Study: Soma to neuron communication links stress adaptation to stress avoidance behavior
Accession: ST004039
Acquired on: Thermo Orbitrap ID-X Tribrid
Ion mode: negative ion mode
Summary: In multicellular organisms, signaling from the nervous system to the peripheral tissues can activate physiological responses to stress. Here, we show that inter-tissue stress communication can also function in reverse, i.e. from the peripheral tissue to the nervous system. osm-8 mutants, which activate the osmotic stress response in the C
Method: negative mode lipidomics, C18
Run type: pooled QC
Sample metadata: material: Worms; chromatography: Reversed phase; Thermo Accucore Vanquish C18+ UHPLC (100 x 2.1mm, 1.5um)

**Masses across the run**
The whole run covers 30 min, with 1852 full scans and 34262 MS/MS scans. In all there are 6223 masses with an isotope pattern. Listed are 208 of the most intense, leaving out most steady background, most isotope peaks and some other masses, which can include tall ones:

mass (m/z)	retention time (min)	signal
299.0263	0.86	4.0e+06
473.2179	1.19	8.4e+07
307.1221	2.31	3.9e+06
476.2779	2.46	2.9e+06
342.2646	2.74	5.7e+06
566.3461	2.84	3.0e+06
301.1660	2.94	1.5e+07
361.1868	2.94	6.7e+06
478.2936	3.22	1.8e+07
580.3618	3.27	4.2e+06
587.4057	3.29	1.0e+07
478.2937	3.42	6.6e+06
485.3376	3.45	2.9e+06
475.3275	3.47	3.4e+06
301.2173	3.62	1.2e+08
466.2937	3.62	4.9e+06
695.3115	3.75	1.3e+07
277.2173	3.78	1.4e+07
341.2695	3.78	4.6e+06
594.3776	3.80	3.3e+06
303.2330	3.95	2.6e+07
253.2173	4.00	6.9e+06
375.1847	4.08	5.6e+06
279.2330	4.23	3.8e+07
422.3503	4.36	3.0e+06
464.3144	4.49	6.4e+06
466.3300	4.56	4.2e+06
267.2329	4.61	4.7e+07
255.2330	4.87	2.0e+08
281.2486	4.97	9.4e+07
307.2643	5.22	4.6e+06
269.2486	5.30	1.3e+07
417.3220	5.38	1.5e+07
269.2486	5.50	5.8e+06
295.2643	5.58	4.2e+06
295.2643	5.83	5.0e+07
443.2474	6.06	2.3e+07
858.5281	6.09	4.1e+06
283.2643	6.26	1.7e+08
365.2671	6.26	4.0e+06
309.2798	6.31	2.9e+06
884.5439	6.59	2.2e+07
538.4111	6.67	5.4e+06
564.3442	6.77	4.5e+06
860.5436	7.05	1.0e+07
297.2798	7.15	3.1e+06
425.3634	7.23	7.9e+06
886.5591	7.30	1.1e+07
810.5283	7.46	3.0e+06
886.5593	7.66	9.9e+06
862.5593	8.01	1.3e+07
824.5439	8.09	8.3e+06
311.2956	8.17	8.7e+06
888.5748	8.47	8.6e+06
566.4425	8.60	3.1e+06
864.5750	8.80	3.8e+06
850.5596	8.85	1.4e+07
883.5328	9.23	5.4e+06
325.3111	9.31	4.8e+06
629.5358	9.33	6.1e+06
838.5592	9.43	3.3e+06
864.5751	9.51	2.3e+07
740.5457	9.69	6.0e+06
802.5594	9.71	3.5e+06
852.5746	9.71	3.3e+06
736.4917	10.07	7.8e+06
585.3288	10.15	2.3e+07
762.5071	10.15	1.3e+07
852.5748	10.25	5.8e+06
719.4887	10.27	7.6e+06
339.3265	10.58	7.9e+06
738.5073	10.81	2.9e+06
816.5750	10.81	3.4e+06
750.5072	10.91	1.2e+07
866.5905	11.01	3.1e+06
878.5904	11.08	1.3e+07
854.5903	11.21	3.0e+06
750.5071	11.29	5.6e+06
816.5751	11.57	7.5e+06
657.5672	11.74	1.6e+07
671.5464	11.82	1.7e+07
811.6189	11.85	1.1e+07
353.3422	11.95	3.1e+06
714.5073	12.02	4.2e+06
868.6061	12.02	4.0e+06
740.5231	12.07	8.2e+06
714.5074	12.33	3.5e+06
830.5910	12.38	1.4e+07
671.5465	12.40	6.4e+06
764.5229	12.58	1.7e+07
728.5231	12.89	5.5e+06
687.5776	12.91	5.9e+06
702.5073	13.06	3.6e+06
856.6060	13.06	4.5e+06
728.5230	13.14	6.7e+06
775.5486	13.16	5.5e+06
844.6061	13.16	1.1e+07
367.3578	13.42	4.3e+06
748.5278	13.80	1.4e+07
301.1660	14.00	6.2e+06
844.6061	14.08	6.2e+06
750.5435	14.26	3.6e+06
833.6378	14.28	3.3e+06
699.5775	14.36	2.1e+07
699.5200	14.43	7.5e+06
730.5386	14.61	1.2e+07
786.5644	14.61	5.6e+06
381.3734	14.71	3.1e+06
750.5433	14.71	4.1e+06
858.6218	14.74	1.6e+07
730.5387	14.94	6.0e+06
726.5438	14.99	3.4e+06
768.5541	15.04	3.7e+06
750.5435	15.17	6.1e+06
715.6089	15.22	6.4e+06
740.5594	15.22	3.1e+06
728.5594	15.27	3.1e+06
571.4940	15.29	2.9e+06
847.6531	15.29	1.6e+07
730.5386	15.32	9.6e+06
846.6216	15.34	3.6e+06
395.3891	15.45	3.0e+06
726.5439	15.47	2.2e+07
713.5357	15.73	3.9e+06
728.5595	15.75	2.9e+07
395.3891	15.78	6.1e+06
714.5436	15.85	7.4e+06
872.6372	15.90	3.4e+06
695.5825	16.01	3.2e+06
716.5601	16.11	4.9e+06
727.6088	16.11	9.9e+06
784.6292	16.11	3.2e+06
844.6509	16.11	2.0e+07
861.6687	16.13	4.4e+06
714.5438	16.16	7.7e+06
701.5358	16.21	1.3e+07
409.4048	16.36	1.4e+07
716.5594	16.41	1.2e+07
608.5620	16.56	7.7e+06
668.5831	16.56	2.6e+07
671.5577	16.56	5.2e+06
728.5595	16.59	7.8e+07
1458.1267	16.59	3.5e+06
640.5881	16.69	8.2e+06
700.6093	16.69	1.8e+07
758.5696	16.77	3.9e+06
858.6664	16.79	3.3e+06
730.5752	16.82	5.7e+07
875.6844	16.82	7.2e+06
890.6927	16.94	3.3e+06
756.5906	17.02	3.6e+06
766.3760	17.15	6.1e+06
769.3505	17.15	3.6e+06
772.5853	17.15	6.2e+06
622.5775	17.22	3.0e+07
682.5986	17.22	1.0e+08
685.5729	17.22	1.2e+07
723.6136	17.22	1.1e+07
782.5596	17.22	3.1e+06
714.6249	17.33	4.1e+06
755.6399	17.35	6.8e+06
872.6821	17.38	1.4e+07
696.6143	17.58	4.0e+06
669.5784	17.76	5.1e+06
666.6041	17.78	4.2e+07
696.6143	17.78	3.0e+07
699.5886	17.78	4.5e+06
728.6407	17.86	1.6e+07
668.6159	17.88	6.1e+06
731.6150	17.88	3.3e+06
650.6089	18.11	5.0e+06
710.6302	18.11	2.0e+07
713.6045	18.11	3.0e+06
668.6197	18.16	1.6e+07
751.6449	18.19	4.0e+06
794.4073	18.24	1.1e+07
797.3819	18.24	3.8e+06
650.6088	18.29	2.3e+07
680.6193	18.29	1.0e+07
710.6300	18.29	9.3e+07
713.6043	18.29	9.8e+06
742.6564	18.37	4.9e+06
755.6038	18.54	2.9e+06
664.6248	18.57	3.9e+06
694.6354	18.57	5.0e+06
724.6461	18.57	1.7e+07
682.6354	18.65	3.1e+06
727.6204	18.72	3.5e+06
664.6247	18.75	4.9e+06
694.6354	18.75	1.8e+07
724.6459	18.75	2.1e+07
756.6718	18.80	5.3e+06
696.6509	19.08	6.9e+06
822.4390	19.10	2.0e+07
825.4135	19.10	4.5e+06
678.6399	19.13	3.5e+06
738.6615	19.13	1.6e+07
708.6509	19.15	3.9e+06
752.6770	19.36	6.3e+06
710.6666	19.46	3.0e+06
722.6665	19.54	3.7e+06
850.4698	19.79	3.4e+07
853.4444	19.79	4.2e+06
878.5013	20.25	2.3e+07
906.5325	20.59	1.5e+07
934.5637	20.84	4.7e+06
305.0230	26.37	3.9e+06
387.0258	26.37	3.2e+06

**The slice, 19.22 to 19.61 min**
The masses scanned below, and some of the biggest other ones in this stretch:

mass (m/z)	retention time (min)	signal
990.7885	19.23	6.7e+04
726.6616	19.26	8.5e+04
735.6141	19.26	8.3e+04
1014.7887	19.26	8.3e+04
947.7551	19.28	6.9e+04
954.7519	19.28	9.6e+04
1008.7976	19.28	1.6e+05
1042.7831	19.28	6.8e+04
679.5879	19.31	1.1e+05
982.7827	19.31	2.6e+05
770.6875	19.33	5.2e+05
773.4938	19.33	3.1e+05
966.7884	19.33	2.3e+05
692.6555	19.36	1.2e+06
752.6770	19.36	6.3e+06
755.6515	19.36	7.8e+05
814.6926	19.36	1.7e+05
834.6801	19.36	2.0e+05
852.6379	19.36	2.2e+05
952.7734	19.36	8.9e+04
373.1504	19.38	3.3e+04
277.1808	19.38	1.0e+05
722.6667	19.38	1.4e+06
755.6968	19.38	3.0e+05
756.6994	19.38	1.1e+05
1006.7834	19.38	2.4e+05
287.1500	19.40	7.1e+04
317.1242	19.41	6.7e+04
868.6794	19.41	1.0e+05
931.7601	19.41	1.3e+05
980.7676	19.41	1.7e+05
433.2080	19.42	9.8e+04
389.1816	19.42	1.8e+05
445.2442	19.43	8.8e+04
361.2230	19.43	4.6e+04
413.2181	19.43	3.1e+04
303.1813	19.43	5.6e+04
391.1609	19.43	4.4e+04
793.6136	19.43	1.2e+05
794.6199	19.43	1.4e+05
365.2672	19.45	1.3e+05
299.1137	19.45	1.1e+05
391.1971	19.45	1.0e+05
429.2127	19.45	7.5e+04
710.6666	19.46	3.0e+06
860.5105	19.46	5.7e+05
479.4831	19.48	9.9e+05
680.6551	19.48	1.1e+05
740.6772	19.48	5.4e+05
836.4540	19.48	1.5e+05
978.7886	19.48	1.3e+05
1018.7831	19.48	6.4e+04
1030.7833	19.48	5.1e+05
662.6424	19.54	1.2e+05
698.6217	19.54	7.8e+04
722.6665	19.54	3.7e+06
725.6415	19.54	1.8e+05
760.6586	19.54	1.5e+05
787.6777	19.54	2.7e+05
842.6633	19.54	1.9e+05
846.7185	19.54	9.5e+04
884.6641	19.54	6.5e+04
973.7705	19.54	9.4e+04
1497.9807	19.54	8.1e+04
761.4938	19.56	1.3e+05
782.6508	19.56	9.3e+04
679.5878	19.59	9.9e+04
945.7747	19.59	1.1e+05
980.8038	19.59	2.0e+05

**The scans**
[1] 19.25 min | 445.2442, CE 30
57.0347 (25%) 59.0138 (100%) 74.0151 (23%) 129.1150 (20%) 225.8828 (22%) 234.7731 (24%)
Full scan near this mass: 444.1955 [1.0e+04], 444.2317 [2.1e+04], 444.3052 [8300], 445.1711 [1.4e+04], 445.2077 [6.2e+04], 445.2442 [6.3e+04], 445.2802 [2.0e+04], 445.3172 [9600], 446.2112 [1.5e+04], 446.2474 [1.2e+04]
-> Tentative formulas, best first: C22H37O9- 0.53. If C22H37O9-: assigned ions: 59.0138 C2H3O2-, 57.0347 C3H5O-. The spectrum may be mixed.

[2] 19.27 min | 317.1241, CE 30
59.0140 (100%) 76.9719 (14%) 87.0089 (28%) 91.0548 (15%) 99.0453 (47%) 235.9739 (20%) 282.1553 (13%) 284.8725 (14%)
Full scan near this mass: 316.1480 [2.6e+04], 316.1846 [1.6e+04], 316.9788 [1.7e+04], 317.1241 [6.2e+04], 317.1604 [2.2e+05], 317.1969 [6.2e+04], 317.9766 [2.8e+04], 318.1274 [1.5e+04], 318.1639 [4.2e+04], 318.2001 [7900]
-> Composition C14H21O8-; not identified further. This scan alone may not settle the call. (p = 0.97) The spectrum may be mixed.
Peaks: 59.0140: C2H3O2-; 87.0089: C3H3O3-; 91.0548: C7H7-; 99.0453: C5H7O2-

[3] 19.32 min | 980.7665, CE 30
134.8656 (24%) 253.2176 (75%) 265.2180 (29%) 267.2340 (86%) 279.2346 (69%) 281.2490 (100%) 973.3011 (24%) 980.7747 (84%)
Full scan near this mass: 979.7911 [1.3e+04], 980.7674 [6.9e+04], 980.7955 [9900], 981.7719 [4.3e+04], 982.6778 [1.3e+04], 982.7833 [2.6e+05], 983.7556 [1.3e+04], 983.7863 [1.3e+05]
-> Ion C57H107NO9P-, likely [M-H]- of C57H108NO9P; structure open. (p = 0.78). Class: Glycerophospholipids.
Peaks: 253.2176: C16H29O2-; 265.2180: C17H29O2-; 281.2490: C18H33O2-; 980.7747: C57H107NO9P- precursor
Candidates for C57H108NO9P [M-H]-, with the chance of each: CCCCCCC=CCCCCCCCCCC(=O)NCCOP(=O)(O)OCC(COC(=O)CCCCCCCC=CCCCCCC)OC(=O)CCCCCCCCCCCCCCCCC 0.11; CCCCCCC=CCCCCCCCCCC(=O)OCC(COP(=O)(O)OCCNC(=O)CCCCCCCCCCCCCCCCC)OC(=O)CCCCC=CCCCCCCCCC 0.05; none of these 0.84

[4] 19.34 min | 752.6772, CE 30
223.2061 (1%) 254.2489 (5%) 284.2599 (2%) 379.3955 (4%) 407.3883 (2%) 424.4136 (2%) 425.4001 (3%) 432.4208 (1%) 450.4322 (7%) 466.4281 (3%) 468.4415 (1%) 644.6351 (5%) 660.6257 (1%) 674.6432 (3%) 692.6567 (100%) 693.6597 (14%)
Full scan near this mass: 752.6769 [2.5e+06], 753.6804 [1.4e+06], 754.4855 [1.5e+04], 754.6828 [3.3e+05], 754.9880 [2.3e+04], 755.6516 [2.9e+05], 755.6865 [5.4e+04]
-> Ion C46H90NO6-, likely [M+CH3COO]- of C44H87NO4; structure open. (p = 0.99). Class: Sphingolipids.
Peaks: 254.2489: C16H32NO-; 379.3955: C26H51O-; 450.4322: C29H56NO2-; 644.6351: C43H82NO2-; 692.6567: C44H86NO4-

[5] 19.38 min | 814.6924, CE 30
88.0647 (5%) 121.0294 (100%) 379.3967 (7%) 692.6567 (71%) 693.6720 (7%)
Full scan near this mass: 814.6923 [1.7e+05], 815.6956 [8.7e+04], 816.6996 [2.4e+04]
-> Ion formula probably C51H92NO6-. This ion alone may not settle the call. (p = 0.55).
Peaks: 121.0294: C7H5O2-; 692.6567: C44H86NO4-

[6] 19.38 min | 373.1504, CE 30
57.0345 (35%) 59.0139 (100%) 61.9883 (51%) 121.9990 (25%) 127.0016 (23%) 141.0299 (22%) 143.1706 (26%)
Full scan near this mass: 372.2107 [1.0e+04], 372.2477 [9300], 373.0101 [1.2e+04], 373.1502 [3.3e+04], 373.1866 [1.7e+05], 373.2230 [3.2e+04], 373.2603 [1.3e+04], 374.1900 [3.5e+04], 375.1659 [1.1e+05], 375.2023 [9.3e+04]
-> Ion formula probably C17H25O9-. This ion alone may not settle the call. The spectrum may be mixed.

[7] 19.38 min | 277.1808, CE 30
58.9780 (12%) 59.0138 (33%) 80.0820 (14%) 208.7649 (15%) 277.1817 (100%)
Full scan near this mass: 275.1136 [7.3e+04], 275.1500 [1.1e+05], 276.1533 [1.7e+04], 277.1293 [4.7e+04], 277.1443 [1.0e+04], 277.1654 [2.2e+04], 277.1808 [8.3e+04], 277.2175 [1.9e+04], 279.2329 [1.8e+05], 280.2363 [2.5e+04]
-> Ion formula probably C17H25O3-. The spectrum may be mixed.

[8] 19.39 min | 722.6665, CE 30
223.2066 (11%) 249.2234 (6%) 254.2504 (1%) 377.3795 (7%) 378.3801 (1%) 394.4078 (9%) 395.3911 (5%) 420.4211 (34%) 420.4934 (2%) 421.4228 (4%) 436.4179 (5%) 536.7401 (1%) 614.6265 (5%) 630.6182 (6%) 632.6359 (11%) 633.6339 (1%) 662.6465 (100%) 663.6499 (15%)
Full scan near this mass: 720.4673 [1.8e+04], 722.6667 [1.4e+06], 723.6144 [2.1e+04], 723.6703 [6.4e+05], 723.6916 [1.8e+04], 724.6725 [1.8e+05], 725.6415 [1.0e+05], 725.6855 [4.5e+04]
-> Ion C45H88NO5-, likely [M+CH3COO]- of C43H85NO3; structure open. (p = 0.98). Class: Sphingolipids.
Peaks: 223.2066: C15H27O-; 377.3795: C26H49O-; 420.4211: C28H54NO-; 630.6182: C42H80NO2-; 632.6359: C42H82NO2-; 662.6465: C43H84NO3-

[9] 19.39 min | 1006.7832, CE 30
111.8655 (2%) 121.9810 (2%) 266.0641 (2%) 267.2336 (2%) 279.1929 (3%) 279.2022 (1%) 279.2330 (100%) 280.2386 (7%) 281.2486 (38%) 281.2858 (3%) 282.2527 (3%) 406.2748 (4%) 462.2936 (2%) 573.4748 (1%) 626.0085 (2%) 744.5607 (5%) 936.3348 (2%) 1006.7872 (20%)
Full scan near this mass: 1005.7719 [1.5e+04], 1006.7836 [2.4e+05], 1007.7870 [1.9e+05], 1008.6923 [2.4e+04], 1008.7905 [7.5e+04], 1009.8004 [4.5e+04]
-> Ion C59H109NO9P-, likely [M-H]- of C59H110NO9P; structure open. (p = 0.97). Class: Glycerophospholipids.
Peaks: 279.2330: C18H31O2-; 281.2486: C18H33O2-; 1006.7872: C59H109NO9P- precursor
Candidates for C59H110NO9P [M-H]-, with the chance of each: CCCCCC=CCC=CCCCCCCCC(=O)OCC(COP(=O)(O)OCCNC(=O)CCCCCCCCCCCCCCCCC)OC(=O)CCCCCCCC=CCCCCCCCC 0.29; none of these 0.71

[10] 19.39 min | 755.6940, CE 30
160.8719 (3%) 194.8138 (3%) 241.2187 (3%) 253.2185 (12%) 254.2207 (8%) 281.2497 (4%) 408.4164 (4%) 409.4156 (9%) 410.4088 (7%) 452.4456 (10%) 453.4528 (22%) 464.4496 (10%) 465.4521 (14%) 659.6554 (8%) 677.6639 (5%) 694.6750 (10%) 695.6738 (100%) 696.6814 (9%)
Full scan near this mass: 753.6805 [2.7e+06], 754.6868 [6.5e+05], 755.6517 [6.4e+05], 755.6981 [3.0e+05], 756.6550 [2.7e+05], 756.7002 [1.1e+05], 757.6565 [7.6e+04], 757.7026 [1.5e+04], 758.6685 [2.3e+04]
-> Ion formula probably C46H92NO6-. What was isolated is the M+1 isotope of that ion. The spectrum may be mixed.

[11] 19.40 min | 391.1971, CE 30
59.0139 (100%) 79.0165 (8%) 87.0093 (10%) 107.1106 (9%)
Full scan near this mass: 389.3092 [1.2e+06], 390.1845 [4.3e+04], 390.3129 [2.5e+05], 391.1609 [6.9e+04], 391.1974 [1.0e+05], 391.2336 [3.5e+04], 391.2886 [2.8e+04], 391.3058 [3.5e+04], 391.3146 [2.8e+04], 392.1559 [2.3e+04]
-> Ion formula probably C18H31O9-. (p = 0.86) The spectrum may be mixed.
Peaks: 59.0139: C2H3O2-; 87.0093: C3H3O3-

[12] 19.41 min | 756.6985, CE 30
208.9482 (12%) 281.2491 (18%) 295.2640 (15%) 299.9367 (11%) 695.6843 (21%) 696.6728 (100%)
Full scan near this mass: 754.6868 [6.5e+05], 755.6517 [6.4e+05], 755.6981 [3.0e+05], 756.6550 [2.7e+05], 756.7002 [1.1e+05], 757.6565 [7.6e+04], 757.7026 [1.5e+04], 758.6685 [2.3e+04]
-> Ion formula probably C46H92NO6-. What was isolated is the M+2 isotope of that ion. The spectrum may be mixed.

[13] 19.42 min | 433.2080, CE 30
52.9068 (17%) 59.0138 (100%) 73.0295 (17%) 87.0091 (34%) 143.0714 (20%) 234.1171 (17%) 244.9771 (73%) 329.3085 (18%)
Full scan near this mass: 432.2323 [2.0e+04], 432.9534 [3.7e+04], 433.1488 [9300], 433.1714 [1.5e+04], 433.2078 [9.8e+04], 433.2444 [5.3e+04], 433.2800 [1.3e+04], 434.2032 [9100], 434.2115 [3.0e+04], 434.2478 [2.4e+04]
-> Ion formula probably C20H33O10-. This scan alone may not settle the call. (p = 0.76) The spectrum may be mixed.
Peaks: 59.0138: C2H3O2-; 73.0295: C3H5O2-; 87.0091: C3H3O3-; 143.0714: C7H11O3-

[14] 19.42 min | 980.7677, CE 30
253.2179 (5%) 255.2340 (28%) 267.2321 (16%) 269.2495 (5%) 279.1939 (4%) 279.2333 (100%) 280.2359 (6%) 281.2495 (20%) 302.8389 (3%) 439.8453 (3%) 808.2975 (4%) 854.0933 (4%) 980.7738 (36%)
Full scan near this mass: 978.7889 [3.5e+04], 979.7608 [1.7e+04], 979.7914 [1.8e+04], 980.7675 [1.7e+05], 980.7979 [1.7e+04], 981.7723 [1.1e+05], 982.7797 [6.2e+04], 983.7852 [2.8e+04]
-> Ion C57H107NO9P-, likely [M-H]- of C57H108NO9P; structure open. (p = 0.75).
Peaks: 253.2179: C16H29O2-; 267.2321: C17H31O2-; 269.2495: C17H33O2-; 279.2333: C18H31O2-; 281.2495: C18H33O2-; 980.7738: C57H107NO9P- precursor
Candidates for C57H108NO9P [M-H]-, with the chance of each: CCCCCC=CCC=CCCCCCCCC(=O)OC(COC(=O)CCCCCCCCCCCCCCCCC)COP(=O)(O)OCCNC(=O)CCCCCCCCCCCCCCC 0.05; CCCCCC=CCC=CCCCCCCCC(=O)OCC(COP(=O)(O)OCCNC(=O)CCCCCCCCCCCCCCCCC)OC(=O)CCCCCCCCCCCCCCC 0.04; CCCCCC=CCC=CCCCCCCCC(=O)OC(COC(=O)CCCCCCCCCCCCCCC)COP(=O)(O)OCCNC(=O)CCCCCCCCCCCCCCCCC 0.03; none of these 0.88

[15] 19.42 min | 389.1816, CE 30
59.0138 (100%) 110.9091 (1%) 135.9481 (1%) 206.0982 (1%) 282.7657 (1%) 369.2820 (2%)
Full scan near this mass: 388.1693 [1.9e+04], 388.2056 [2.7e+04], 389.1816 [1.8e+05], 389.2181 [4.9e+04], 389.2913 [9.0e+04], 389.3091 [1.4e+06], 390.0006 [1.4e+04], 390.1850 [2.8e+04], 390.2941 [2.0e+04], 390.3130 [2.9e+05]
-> Composition C18H29O9-; not identified further. This scan alone may not settle the call. (p = 0.95) The spectrum may be mixed.
Peaks: 59.0138: C2H3O2-

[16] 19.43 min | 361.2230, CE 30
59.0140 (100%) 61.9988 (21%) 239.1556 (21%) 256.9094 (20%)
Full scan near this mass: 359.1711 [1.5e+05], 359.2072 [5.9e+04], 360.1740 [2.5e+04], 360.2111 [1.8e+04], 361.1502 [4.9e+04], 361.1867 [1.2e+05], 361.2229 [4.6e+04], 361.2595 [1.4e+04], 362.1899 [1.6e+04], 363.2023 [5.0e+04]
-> Ion formula probably C18H33O7-. (p = 0.90) The spectrum may be mixed.
Peaks: 59.0140: C2H3O2-

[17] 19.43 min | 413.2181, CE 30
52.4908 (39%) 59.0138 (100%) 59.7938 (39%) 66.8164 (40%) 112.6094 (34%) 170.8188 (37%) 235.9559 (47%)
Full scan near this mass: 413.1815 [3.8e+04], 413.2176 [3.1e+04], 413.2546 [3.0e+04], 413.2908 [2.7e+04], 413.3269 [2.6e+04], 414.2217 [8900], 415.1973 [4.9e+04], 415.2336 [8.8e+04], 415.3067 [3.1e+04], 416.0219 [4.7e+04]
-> Ion formula probably C21H33O8-. This ion alone may not settle the call. Some main peaks are unassigned, so the spectrum may be mixed. The spectrum may be mixed.

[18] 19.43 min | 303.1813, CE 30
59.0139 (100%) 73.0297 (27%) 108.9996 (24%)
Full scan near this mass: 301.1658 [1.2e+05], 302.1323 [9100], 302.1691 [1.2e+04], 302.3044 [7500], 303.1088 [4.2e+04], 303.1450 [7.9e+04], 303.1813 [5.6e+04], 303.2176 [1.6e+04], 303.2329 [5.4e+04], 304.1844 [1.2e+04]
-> Ion formula probably C15H27O6-. (p = 0.85) The spectrum may be mixed.
Peaks: 59.0139: C2H3O2-; 73.0297: C3H5O2-

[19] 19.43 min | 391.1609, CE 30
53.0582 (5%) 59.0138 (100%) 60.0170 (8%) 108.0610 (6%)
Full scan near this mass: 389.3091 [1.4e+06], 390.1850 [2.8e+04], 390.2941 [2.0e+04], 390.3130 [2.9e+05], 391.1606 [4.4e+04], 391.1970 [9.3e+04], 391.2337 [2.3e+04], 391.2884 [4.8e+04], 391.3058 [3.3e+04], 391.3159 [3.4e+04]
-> Ion formula probably C17H27O10-. (p = 0.53) The spectrum may be mixed.
Peaks: 59.0138: C2H3O2-

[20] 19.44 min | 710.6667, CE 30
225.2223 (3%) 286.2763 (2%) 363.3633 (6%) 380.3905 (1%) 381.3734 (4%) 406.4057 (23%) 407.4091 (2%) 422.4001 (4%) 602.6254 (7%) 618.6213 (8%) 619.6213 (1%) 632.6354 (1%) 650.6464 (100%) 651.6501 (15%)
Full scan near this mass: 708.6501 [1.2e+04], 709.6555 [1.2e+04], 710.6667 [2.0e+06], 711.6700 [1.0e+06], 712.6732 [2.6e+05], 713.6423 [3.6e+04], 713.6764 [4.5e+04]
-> Composition C44H88NO5-; not identified further. (p = 1.00). Class: Sphingolipids.
Peaks: 363.3633: C25H47O-; 381.3734: C25H49O2-; 406.4057: C27H52NO-; 422.4001: C27H52NO2-; 602.6254: C41H80NO-; 618.6213: C41H80NO2-; 650.6464: C42H84NO3-

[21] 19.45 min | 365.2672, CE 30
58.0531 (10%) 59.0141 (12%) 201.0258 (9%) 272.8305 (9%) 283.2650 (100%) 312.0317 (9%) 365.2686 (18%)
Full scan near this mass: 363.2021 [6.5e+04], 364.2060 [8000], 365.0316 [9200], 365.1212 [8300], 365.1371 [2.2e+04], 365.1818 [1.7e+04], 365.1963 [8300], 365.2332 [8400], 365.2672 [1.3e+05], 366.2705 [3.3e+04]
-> Ion formula probably C20H38NaO4-. This ion alone may not settle the call. (p = 0.73).
Peaks: 59.0141: C2H3O2-; 283.2650: C18H35O2-; 365.2686: C20H38NaO4- precursor

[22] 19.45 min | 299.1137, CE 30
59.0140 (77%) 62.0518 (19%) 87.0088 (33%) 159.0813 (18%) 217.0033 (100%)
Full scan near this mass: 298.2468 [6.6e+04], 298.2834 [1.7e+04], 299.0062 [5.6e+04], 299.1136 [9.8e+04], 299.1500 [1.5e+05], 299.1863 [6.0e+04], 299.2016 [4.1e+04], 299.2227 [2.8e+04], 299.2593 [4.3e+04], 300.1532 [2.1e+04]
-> Ion formula probably C14H19O7-. This scan alone may not settle the call. (p = 0.86) The spectrum may be mixed.
Peaks: 59.0140: C2H3O2-; 87.0088: C3H3O3-; 159.0813: C11H11O-

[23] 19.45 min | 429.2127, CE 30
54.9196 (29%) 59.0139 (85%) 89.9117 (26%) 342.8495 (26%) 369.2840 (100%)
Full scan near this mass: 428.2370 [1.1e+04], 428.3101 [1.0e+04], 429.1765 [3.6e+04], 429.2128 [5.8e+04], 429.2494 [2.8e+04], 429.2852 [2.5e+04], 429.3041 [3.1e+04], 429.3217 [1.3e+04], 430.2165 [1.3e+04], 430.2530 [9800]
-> Ion formula probably C21H33O9-. This ion alone may not settle the call. Some main peaks are unassigned, so the spectrum may be mixed. The spectrum may be mixed.

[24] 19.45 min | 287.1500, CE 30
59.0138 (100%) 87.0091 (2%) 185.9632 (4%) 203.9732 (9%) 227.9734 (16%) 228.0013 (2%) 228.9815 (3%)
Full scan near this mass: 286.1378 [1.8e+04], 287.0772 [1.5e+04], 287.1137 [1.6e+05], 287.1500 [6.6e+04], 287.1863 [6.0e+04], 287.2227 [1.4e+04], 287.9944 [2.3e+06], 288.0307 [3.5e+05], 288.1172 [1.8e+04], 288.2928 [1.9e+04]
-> Ion formula probably C14H23O6-. (p = 0.57) The spectrum may be mixed.
Peaks: 59.0138: C2H3O2-

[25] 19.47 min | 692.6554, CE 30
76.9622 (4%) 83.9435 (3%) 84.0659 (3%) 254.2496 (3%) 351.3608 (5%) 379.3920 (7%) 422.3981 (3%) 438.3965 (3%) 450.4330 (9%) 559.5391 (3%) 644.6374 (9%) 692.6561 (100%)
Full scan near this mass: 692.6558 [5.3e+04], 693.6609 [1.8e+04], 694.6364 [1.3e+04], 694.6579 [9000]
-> Appears at about the same time as scan 4, and together they fit one molecule, C44H87NO4, as [M+CH3COO]- there and [M-H]- here. Tentatively the lipid Cer 44:1;O3 (C44H87NO4, [M-H]-).

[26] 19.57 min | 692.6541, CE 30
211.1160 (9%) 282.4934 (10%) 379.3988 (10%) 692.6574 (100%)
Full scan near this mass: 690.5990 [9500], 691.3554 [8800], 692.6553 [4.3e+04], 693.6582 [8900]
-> This mass peaks at the same time as that of scan 4, and together they fit one molecule, C44H87NO4, as [M+CH3COO]- there and [M-H]- here. The ion is then C44H86NO4-.

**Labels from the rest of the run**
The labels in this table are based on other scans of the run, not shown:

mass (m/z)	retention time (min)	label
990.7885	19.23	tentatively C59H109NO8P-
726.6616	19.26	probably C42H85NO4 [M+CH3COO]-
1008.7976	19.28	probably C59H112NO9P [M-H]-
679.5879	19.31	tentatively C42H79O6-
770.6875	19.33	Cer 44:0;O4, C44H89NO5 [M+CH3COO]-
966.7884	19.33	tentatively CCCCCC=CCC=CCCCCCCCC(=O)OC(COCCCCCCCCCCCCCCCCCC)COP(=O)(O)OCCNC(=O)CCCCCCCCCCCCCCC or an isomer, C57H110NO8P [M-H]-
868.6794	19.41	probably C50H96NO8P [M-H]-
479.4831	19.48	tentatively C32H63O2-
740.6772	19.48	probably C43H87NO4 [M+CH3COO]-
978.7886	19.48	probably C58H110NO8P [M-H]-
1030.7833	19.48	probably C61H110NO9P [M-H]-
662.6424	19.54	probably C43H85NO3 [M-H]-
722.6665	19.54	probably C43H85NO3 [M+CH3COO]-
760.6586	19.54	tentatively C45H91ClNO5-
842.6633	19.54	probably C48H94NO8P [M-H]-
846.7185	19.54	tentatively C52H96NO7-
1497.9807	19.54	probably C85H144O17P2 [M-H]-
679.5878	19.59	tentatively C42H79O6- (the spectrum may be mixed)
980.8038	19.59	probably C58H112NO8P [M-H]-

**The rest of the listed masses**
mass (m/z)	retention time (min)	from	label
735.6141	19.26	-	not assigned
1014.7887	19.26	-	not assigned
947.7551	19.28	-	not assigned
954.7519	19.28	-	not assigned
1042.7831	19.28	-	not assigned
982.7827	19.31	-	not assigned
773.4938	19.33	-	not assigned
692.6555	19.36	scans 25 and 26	tentatively Cer 44:1;O3, C44H87NO4 [M-H]-
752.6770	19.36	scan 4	probably C44H87NO4 [M+CH3COO]-
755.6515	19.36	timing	probably [M+NO3]- of the molecule that gives 692.6555 (tentatively Cer 44:1;O3)
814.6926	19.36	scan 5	tentatively C51H92NO6-
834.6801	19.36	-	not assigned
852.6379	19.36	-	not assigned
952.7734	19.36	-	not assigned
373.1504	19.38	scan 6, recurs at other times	tentatively C17H25O9- (the spectrum may be mixed) (perhaps background, or a peak's tail)
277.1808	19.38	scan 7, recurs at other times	tentatively C17H25O3- (the spectrum may be mixed) (perhaps background, or a peak's tail)
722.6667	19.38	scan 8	probably C43H85NO3 [M+CH3COO]-
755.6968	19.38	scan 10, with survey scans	probably an isotope peak of 752.6770
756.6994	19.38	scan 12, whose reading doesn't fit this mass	not assigned
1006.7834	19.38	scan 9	probably C59H110NO9P [M-H]-
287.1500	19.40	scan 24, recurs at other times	tentatively C14H23O6- (the spectrum may be mixed) (perhaps background, or a peak's tail)
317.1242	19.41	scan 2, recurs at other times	probably C14H21O8- (the spectrum may be mixed) (perhaps background, or a peak's tail)
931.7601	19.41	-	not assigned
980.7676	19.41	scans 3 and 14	probably C57H108NO9P [M-H]-
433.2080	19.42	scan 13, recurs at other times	tentatively C20H33O10- (the spectrum may be mixed) (perhaps background, or a peak's tail)
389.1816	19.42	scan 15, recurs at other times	probably C18H29O9- (the spectrum may be mixed) (perhaps background, or a peak's tail)
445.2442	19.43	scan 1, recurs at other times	not assigned (perhaps background, or a peak's tail)
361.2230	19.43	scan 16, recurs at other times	tentatively C18H33O7- (the spectrum may be mixed) (perhaps background, or a peak's tail)
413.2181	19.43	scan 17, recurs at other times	tentatively C21H33O8- (the spectrum may be mixed) (perhaps background, or a peak's tail)
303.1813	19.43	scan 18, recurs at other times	tentatively C15H27O6- (the spectrum may be mixed) (perhaps background, or a peak's tail)
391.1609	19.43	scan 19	tentatively C17H27O10- (the spectrum may be mixed)
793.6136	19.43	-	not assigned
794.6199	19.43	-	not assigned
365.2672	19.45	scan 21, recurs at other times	tentatively C20H38NaO4- (perhaps background, or a peak's tail)
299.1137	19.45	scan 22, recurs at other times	tentatively C14H19O7- (the spectrum may be mixed) (perhaps background, or a peak's tail)
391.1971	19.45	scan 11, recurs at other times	tentatively C18H31O9- (the spectrum may be mixed) (perhaps background, or a peak's tail)
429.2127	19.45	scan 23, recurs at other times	tentatively C21H33O9- (the spectrum may be mixed) (perhaps background, or a peak's tail)
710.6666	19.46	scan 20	C44H88NO5-
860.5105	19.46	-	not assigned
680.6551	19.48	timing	probably [M-H]- of the molecule that gives 740.6772 (C43H87NO4)
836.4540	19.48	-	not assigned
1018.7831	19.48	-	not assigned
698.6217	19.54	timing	probably [M+Cl]- of the molecule that gives 722.6665 (C43H85NO3)
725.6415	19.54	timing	probably [M+NO3]- of the molecule that gives 722.6665 (C43H85NO3)
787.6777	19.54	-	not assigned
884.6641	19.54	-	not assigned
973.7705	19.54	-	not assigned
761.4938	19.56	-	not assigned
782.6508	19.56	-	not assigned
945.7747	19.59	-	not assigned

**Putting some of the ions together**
- At 19.36 min, 2 masses probably come from one molecule, tentatively Cer 44:1;O3 (C44H87NO4): 692.6555 [M-H]- and 755.6515 [M+NO3]-.
- At 19.48 min, 2 masses probably come from one molecule, C43H87NO4: 740.6772 [M+CH3COO]- and 680.6551 [M-H]-.
- At 19.54 min, 3 masses probably come from one molecule, C43H85NO3: 722.6665 [M+CH3COO]-, 698.6217 [M+Cl]- and 725.6415 [M+NO3]-.